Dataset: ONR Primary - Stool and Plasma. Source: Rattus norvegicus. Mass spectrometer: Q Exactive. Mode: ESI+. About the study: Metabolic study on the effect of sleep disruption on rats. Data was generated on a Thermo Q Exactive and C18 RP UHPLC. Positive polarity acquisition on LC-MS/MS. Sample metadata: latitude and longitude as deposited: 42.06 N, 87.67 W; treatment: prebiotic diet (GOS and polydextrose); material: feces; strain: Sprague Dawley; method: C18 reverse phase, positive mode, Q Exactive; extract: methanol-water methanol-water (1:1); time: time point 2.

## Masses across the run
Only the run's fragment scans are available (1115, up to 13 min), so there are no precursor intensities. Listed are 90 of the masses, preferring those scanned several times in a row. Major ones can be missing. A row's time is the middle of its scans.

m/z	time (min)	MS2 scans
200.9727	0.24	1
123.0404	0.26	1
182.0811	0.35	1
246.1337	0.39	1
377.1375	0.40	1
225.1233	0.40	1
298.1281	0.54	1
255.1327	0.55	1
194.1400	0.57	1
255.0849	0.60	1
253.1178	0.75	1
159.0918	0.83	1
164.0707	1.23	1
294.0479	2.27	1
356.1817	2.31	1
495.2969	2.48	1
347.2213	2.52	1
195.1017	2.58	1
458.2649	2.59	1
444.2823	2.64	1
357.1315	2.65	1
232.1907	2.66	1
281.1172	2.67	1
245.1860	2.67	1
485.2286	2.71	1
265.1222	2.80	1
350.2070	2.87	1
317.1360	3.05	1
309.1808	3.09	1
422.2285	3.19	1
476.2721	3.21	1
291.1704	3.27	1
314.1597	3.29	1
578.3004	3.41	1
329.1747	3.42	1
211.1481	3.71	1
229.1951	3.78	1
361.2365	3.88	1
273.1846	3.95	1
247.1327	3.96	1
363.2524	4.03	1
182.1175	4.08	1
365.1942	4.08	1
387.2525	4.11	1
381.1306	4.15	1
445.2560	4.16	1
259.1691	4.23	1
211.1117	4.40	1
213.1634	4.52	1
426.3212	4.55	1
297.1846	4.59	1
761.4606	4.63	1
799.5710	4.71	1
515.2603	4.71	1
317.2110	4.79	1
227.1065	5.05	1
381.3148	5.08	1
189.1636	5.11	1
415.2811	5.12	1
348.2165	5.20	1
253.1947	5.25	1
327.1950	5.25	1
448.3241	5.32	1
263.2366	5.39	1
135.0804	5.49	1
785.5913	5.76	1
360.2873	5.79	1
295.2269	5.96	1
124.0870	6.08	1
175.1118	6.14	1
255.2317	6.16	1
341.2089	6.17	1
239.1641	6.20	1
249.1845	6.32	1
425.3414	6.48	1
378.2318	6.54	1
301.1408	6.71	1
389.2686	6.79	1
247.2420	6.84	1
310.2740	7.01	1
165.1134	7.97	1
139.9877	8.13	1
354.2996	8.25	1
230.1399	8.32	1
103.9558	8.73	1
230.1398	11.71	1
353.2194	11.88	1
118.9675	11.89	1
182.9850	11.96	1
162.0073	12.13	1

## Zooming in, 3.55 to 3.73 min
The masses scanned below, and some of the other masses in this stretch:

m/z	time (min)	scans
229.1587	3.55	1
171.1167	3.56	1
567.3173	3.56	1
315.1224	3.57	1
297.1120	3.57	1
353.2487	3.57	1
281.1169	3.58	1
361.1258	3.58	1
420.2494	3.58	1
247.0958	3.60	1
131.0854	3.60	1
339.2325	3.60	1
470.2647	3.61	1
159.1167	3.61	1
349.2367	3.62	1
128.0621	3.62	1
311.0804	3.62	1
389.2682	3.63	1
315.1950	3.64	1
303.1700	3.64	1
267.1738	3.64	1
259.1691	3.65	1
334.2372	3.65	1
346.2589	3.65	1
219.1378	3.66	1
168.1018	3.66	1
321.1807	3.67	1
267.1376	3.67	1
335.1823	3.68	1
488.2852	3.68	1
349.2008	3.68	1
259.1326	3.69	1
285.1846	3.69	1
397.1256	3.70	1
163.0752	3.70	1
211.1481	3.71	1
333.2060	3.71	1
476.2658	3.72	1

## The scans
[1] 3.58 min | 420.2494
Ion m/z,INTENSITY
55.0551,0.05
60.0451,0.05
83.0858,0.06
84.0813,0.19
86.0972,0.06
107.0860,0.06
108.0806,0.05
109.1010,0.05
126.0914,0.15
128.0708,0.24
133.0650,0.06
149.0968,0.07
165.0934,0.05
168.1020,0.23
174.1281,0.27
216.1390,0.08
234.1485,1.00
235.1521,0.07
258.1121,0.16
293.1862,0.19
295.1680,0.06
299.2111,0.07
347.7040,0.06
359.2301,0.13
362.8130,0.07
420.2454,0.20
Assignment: Tentative composition C22H34N3O5+.
Peak formulas, by exact mass: 420.2454: precursor; 299.2111: C19H27N2O+; 293.1862: C16H25N2O3+; 258.1121: C15H16NO3+; 234.1485: C14H20NO2+; 216.1390: C14H18NO+; 174.1281: C12H16N+; 168.1020: C9H14NO2+; 149.0968: C10H13O+; 133.0650: C9H9O+; 128.0708: C6H10NO2+; 126.0914: C7H12NO+; 109.1010: C8H13+; 108.0806: C7H10N+; 107.0860: C8H11+; 86.0972: C5H12N+; 84.0813: C5H10N+; 83.0858: C6H11+; 60.0451: C2H6NO+; 55.0551: C4H7+

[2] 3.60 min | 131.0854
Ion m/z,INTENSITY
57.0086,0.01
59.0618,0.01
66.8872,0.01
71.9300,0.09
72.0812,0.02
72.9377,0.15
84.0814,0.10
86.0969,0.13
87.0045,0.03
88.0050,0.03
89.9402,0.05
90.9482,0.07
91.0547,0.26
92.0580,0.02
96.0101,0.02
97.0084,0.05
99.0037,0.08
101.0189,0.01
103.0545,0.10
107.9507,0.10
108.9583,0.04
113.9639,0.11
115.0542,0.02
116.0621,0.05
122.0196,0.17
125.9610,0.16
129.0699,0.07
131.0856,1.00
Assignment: Losses from the precursor: C2H4 to 103.0545. Small ions: 129.0699 C10H9+, 115.0542 C9H7+, 103.0545 C8H7+, 91.0547 C7H7+.

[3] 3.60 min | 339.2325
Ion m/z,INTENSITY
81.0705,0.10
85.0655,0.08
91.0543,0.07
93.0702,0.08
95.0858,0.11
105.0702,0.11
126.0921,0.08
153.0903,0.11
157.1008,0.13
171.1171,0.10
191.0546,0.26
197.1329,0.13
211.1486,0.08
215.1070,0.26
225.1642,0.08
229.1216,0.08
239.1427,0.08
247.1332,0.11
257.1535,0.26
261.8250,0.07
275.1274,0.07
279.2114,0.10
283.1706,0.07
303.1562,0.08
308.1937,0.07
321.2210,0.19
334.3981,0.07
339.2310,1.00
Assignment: The ion is C23H31O2+. A better scan would help confirm this.
Ranked candidates for C23H34O4 [M+H-2H2O]+: Calcitroate, C=C1C(=CC=C2CCCC3(C)C2CCC3C(C)CC(=O)O)CC(O)CC1O (26%); CC(CC(=O)O)C1CCC2C3C(=O)CC4CC(=O)CCC4(C)C3CCC12C (10%); CC12CCC(O)CC1CCC1C2CC(O)C2(C)C(C3=CC(=O)OC3)CCC12 (3%); none of these (61%)
Peak formulas, by exact mass: 339.2310: precursor; 321.2210: C23H29O+; 279.2114: C21H27+; 257.1535: C17H21O2+; 239.1427: C17H19O+; 229.1216: C15H17O2+; 225.1642: C17H21+; 215.1070: C14H15O2+; 211.1486: C16H19+; 197.1329: C15H17+; 171.1171: C13H15+; 157.1008: C12H13+; 153.0903: C9H13O2+; 105.0702: C8H9+; 95.0858: C7H11+; 93.0702: C7H9+; 91.0543: C7H7+; 85.0655: C5H9O+; 81.0705: C6H9+

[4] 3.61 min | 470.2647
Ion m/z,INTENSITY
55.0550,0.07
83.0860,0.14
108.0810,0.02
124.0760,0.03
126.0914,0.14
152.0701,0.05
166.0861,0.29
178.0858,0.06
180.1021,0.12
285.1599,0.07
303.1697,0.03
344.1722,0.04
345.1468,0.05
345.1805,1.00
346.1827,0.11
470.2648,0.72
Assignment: Tentative composition C26H36N3O5+. Possibly formed in the source.
Peak formulas, by exact mass: 470.2648: precursor; 345.1805: C19H25N2O4+; 285.1599: C17H21N2O2+; 180.1021: C10H14NO2+; 178.0858: C10H12NO2+; 166.0861: C9H12NO2+; 152.0701: C8H10NO2+; 126.0914: C7H12NO+; 83.0860: C6H11+; 55.0550: C4H7+

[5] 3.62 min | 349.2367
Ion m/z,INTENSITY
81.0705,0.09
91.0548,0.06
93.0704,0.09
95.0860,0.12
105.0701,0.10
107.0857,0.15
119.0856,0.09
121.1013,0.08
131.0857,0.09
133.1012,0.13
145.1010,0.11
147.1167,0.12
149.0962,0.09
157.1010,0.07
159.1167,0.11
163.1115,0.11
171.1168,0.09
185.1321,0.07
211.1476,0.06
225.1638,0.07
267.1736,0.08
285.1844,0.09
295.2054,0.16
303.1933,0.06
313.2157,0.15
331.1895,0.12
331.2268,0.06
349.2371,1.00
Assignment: Tentatively Alfadolone, CC12CC(=O)C3C(CCC4CC(O)CCC43C)C1CCC2C(=O)CO or a related isomer (C21H32O4, [M+H]+).
Ranked candidates for C21H32O4 [M+H]+: Alfadolone, CC12CC(=O)C3C(CCC4CC(O)CCC43C)C1CCC2C(=O)CO (28%); CC(=O)C1(O)CCC2C3CCC4CC(O)CCC4(C)C3C(=O)CC21C (20%); CC(=O)C1CCC2C3CCC4CC(O)C(O)CC4(C)C3C(=O)CC12C (7%); none of these (45%)
Peak formulas, by exact mass: 349.2371: precursor; 331.2268: C21H31O3+; 313.2157: C21H29O2+; 295.2054: C21H27O+; 285.1844: C19H25O2+; 185.1321: C14H17+; 171.1168: C13H15+; 163.1115: C11H15O+; 159.1167: C12H15+; 157.1010: C12H13+; 149.0962: C10H13O+; 147.1167: C11H15+; 145.1010: C11H13+; 133.1012: C10H13+; 131.0857: C10H11+; 121.1013: C9H13+; 119.0856: C9H11+; 107.0857: C8H11+; 105.0701: C8H9+; 95.0860: C7H11+; 93.0704: C7H9+; 91.0548: C7H7+; 81.0705: C6H9+

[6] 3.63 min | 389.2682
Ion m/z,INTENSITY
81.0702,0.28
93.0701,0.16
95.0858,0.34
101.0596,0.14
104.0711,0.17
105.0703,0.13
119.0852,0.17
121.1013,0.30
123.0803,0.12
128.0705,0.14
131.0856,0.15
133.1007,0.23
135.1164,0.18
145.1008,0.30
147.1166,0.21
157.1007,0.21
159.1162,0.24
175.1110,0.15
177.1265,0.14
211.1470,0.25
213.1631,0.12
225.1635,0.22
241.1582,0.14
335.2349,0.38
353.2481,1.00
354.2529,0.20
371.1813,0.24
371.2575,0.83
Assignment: The ion is C24H37O4+.
Peak formulas, by exact mass: 371.2575: C24H35O3+; 353.2481: C24H33O2+; 241.1582: C17H21O+; 225.1635: C17H21+; 213.1631: C16H21+; 175.1110: C12H15O+; 159.1162: C12H15+; 157.1007: C12H13+; 147.1166: C11H15+; 145.1008: C11H13+; 135.1164: C10H15+; 133.1007: C10H13+; 131.0856: C10H11+; 123.0803: C8H11O+; 121.1013: C9H13+; 119.0852: C9H11+; 105.0703: C8H9+; 101.0596: C5H9O2+; 95.0858: C7H11+; 93.0701: C7H9+; 81.0702: C6H9+

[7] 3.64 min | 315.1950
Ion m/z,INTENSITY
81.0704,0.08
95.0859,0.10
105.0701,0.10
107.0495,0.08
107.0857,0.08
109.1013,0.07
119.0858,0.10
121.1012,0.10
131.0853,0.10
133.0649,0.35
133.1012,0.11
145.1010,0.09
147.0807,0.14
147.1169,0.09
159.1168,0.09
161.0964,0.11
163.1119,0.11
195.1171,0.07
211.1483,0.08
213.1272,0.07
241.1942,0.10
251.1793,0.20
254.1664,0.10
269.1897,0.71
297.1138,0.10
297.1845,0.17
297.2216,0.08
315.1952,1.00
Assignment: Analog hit: 7-hydroxy-1,4a-dimethyl-9-oxo-7-propan-2-yl-2,3,4,4b,5,6,10,10a-octahydrophenanthrene-1-carboxylic acid | CC(C)C1(O)C=C2C(=O)CC3C(C)(C(=O)O)CCCC3(C)C2CC1 | [M+H-H2O]+ | delta -2.0157 | -H2. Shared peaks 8, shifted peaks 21. That gives C20H27O3+. The formula is firmer than the structure.
Peak formulas, by exact mass: 315.1952: precursor; 297.1845: C20H25O2+; 269.1897: C19H25O+; 251.1793: C19H23+; 213.1272: C15H17O+; 211.1483: C16H19+; 195.1171: C15H15+; 163.1119: C11H15O+; 161.0964: C11H13O+; 159.1168: C12H15+; 147.1169: C11H15+; 147.0807: C10H11O+; 145.1010: C11H13+; 133.1012: C10H13+; 133.0649: C9H9O+; 131.0853: C10H11+; 121.1012: C9H13+; 119.0858: C9H11+; 109.1013: C8H13+; 107.0857: C8H11+; 107.0495: C7H7O+; 105.0701: C8H9+; 95.0859: C7H11+; 81.0704: C6H9+

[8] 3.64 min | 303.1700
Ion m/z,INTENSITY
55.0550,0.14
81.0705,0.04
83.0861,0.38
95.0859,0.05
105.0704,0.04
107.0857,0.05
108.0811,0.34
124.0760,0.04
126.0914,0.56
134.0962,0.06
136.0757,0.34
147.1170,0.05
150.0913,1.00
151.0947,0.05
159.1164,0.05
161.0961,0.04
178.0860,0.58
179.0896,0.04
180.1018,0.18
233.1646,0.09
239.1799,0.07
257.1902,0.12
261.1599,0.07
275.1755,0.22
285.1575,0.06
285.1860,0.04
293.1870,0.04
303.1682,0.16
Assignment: The ion is C17H23N2O3+.
Peak formulas, by exact mass: 303.1682: precursor; 275.1755: C16H23N2O2+; 261.1599: C15H21N2O2+; 233.1646: C14H21N2O+; 180.1018: C10H14NO2+; 178.0860: C10H12NO2+; 161.0961: C11H13O+; 159.1164: C12H15+; 150.0913: C9H12NO+; 147.1170: C11H15+; 136.0757: C8H10NO+; 134.0962: C9H12N+; 126.0914: C7H12NO+; 124.0760: C7H10NO+; 108.0811: C7H10N+; 107.0857: C8H11+; 105.0704: C8H9+; 95.0859: C7H11+; 83.0861: C6H11+; 55.0550: C4H7+

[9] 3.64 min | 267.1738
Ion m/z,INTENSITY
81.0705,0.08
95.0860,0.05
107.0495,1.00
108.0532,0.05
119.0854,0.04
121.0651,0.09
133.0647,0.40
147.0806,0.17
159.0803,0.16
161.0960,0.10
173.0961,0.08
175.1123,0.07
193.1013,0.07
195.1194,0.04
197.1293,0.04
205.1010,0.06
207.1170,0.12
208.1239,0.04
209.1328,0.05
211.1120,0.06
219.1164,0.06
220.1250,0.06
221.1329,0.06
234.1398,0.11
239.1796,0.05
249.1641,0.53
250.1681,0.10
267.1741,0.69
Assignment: Tentative composition C19H23O+.
Peak formulas, by exact mass: 267.1741: precursor; 249.1641: C19H21+; 239.1796: C18H23+; 234.1398: C18H18+•; 221.1329: C17H17+; 219.1164: C17H15+; 211.1120: C15H15O+; 209.1328: C16H17+; 207.1170: C16H15+; 205.1010: C16H13+; 193.1013: C15H13+; 175.1123: C12H15O+; 173.0961: C12H13O+; 161.0960: C11H13O+; 159.0803: C11H11O+; 147.0806: C10H11O+; 133.0647: C9H9O+; 121.0651: C8H9O+; 119.0854: C9H11+; 107.0495: C7H7O+; 95.0860: C7H11+; 81.0705: C6H9+

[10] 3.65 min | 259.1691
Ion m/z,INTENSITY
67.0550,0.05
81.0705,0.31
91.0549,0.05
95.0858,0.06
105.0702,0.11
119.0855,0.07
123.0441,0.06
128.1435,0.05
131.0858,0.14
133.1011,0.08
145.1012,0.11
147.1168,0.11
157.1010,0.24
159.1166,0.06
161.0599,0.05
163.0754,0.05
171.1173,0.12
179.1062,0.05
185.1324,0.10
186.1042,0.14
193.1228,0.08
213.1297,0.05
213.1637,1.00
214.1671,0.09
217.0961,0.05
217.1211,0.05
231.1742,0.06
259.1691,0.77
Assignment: C17H23O2+; most likely C17H22O2 as [M+H]+. No structure assigned.
Ranked candidates for C17H22O2 [M+H]+: C=C1CCC2C(OC(=O)C23CC3C)C2C(=C)CCC12 (13%); C=C1CCC2C(=CCC)C(=O)OC2C2C(=C)CCC12 (4%); none of these (83%)
Peak formulas, by exact mass: 259.1691: precursor; 231.1742: C16H23O+; 213.1637: C16H21+; 193.1228: C12H17O2+; 186.1042: C13H14O+•; 185.1324: C14H17+; 179.1062: C11H15O2+; 171.1173: C13H15+; 163.0754: C10H11O2+; 161.0599: C10H9O2+; 159.1166: C12H15+; 157.1010: C12H13+; 147.1168: C11H15+; 145.1012: C11H13+; 133.1011: C10H13+; 131.0858: C10H11+; 123.0441: C7H7O2+; 119.0855: C9H11+; 105.0702: C8H9+; 95.0858: C7H11+; 91.0549: C7H7+; 81.0705: C6H9+; 67.0550: C5H7+

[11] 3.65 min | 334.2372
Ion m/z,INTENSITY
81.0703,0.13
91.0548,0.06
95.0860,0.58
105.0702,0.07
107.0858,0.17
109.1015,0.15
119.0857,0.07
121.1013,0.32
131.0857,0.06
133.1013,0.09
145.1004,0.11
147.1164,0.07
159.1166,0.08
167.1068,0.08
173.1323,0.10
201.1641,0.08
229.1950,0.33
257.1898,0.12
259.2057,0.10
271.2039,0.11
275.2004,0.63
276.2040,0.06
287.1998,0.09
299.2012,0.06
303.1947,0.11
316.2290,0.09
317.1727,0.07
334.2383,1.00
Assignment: C20H32NO3+; most likely C20H28O3 as [M+NH4]+. No structure assigned.
Peak formulas, by exact mass: 334.2383: precursor; 303.1947: C19H27O3+; 299.2012: C20H27O2+; 287.1998: C19H27O2+; 275.2004: C18H27O2+; 259.2057: C18H27O+; 257.1898: C18H25O+; 229.1950: C17H25+; 201.1641: C15H21+; 173.1323: C13H17+; 167.1068: C10H15O2+; 159.1166: C12H15+; 147.1164: C11H15+; 145.1004: C11H13+; 133.1013: C10H13+; 131.0857: C10H11+; 121.1013: C9H13+; 119.0857: C9H11+; 109.1015: C8H13+; 107.0858: C8H11+; 105.0702: C8H9+; 95.0860: C7H11+; 91.0548: C7H7+; 81.0703: C6H9+

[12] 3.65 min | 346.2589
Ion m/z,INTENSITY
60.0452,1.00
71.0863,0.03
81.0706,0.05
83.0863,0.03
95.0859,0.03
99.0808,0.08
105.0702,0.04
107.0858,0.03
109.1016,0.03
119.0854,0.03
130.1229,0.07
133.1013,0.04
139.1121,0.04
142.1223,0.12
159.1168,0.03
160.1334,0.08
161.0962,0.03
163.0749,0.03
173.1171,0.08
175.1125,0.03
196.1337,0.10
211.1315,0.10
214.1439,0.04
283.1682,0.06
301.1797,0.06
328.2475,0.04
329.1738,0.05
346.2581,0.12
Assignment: Small ions: 173.1171 C9H17O3+, 160.1334 C8H18NO2+, 130.1229 C7H16NO+, 99.0808 C6H11O+.

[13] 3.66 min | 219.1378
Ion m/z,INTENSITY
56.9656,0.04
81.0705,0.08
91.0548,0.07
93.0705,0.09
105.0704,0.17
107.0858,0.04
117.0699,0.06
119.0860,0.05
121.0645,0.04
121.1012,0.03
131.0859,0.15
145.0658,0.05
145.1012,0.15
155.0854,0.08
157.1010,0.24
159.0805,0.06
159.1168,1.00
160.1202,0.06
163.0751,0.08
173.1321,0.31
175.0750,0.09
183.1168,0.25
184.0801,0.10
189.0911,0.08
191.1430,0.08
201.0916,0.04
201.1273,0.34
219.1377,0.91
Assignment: The ion is C14H19O2+.
Peak formulas, by exact mass: 219.1377: precursor; 201.1273: C14H17O+; 191.1430: C13H19O+; 189.0911: C12H13O2+; 183.1168: C14H15+; 175.0750: C11H11O2+; 173.1321: C13H17+; 163.0751: C10H11O2+; 159.1168: C12H15+; 159.0805: C11H11O+; 157.1010: C12H13+; 155.0854: C12H11+; 145.1012: C11H13+; 145.0658: C10H9O+; 131.0859: C10H11+; 119.0860: C9H11+; 117.0699: C9H9+; 105.0704: C8H9+; 93.0705: C7H9+; 91.0548: C7H7+; 81.0705: C6H9+

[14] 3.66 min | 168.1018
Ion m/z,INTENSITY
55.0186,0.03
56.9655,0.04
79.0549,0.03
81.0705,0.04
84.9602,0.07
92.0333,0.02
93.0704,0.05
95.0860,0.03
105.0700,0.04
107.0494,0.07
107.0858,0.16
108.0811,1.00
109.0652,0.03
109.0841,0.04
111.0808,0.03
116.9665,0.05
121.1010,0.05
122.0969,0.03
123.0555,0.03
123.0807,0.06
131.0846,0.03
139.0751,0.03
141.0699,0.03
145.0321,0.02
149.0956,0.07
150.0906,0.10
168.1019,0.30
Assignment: The ion is C9H14NO2+.
Peak formulas, by exact mass: 168.1019: precursor; 150.0906: C9H12NO+; 123.0807: C8H11O+; 108.0811: C7H10N+; 107.0858: C8H11+; 107.0494: C7H7O+; 105.0700: C8H9+; 93.0704: C7H9+

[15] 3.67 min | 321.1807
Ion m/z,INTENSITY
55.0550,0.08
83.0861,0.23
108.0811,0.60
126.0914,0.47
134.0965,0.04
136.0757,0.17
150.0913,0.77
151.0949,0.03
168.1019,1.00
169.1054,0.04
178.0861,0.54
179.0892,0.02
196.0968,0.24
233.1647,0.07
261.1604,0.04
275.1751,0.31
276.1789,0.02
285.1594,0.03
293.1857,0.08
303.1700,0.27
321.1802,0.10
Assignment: The ion is C17H25N2O4+.
Peak formulas, by exact mass: 321.1802: precursor; 303.1700: C17H23N2O3+; 293.1857: C16H25N2O3+; 275.1751: C16H23N2O2+; 261.1604: C15H21N2O2+; 233.1647: C14H21N2O+; 196.0968: C10H14NO3+; 178.0861: C10H12NO2+; 168.1019: C9H14NO2+; 150.0913: C9H12NO+; 136.0757: C8H10NO+; 134.0965: C9H12N+; 126.0914: C7H12NO+; 108.0811: C7H10N+; 83.0861: C6H11+; 55.0550: C4H7+

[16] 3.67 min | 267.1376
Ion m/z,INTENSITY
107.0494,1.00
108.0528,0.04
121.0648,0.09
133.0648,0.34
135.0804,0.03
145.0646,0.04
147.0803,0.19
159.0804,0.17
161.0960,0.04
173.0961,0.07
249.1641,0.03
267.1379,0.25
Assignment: C18H19O2+; most likely C18H18O2 as [M+H]+. No structure assigned.
Ranked candidates for C18H18O2 [M+H]+: 4b,5,6,10b,11,12-hexahydrochrysene-2,8-diol, Oc1ccc2c(c1)CCC1c3ccc(O)cc3CCC21 (8%); Oc1ccc2c(c1)CCC1(C2)Cc2ccc(O)cc2C1 (5%); Oc1ccc2c(c1)CC1(CC2)Cc2ccc(O)cc2C1 (4%); none of these (83%)
Peak formulas, by exact mass: 267.1379: precursor; 173.0961: C12H13O+; 159.0804: C11H11O+; 147.0803: C10H11O+; 133.0648: C9H9O+; 121.0648: C8H9O+; 107.0494: C7H7O+

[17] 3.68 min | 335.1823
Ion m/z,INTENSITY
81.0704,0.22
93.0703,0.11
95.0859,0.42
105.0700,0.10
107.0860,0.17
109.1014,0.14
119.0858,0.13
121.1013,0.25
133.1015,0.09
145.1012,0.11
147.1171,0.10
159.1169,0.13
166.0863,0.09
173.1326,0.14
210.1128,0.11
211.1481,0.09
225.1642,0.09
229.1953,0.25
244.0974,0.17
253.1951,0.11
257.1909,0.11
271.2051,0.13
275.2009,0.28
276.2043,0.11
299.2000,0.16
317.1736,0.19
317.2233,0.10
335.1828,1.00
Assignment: Tentative composition C17H28NaO5+. This spectrum alone may not be enough to confirm it.
Peak formulas, by exact mass: 335.1828: precursor; 317.1736: C17H26NaO4+; 211.1481: C16H19+; 173.1326: C13H17+; 159.1169: C12H15+; 147.1171: C11H15+; 145.1012: C11H13+; 133.1015: C10H13+; 121.1013: C9H13+; 119.0858: C9H11+; 109.1014: C8H13+; 107.0860: C8H11+; 105.0700: C8H9+; 95.0859: C7H11+; 93.0703: C7H9+; 81.0704: C6H9+

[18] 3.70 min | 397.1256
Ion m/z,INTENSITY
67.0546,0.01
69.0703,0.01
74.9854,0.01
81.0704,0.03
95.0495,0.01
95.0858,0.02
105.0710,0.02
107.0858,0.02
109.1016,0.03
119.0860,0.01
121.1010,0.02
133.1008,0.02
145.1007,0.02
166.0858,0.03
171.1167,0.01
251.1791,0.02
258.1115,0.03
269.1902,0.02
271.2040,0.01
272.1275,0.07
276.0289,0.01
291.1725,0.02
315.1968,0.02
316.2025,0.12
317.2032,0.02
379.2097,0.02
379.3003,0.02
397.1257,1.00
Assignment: Tentative composition C20H22NaO7+.

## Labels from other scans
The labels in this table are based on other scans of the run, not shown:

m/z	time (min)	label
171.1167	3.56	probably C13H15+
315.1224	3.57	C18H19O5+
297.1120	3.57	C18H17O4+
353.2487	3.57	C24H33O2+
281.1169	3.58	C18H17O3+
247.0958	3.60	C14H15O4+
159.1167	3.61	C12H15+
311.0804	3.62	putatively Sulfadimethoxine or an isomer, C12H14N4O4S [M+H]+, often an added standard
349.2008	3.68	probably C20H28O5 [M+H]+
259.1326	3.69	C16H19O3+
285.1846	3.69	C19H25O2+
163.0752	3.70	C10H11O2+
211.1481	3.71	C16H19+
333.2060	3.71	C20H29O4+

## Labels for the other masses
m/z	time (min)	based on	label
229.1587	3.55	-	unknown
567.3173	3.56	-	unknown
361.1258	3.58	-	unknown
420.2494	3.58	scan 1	tentatively C22H34N3O5+
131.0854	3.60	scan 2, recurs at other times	unknown (perhaps background, or a peak's tail)
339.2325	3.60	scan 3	probably C23H31O2+
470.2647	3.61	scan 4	tentatively C26H36N3O5+
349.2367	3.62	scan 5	tentatively Alfadolone or an isomer, C21H32O4 [M+H]+
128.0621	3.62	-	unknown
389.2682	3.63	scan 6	C24H37O4+
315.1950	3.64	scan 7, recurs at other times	C20H27O3+ (perhaps background, or a peak's tail)
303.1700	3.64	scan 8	C17H23N2O3+
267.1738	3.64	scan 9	tentatively C19H23O+
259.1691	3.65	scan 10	probably C17H22O2 [M+H]+
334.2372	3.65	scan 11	probably C20H28O3 [M+NH4]+
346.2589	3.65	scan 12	unknown
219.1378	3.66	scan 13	C14H19O2+
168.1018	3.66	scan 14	C9H14NO2+
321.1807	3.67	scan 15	C17H25N2O4+
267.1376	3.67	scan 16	probably C18H18O2 [M+H]+
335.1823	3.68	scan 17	tentatively C17H28NaO5+
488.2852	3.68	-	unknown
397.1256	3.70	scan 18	tentatively C20H22NaO7+
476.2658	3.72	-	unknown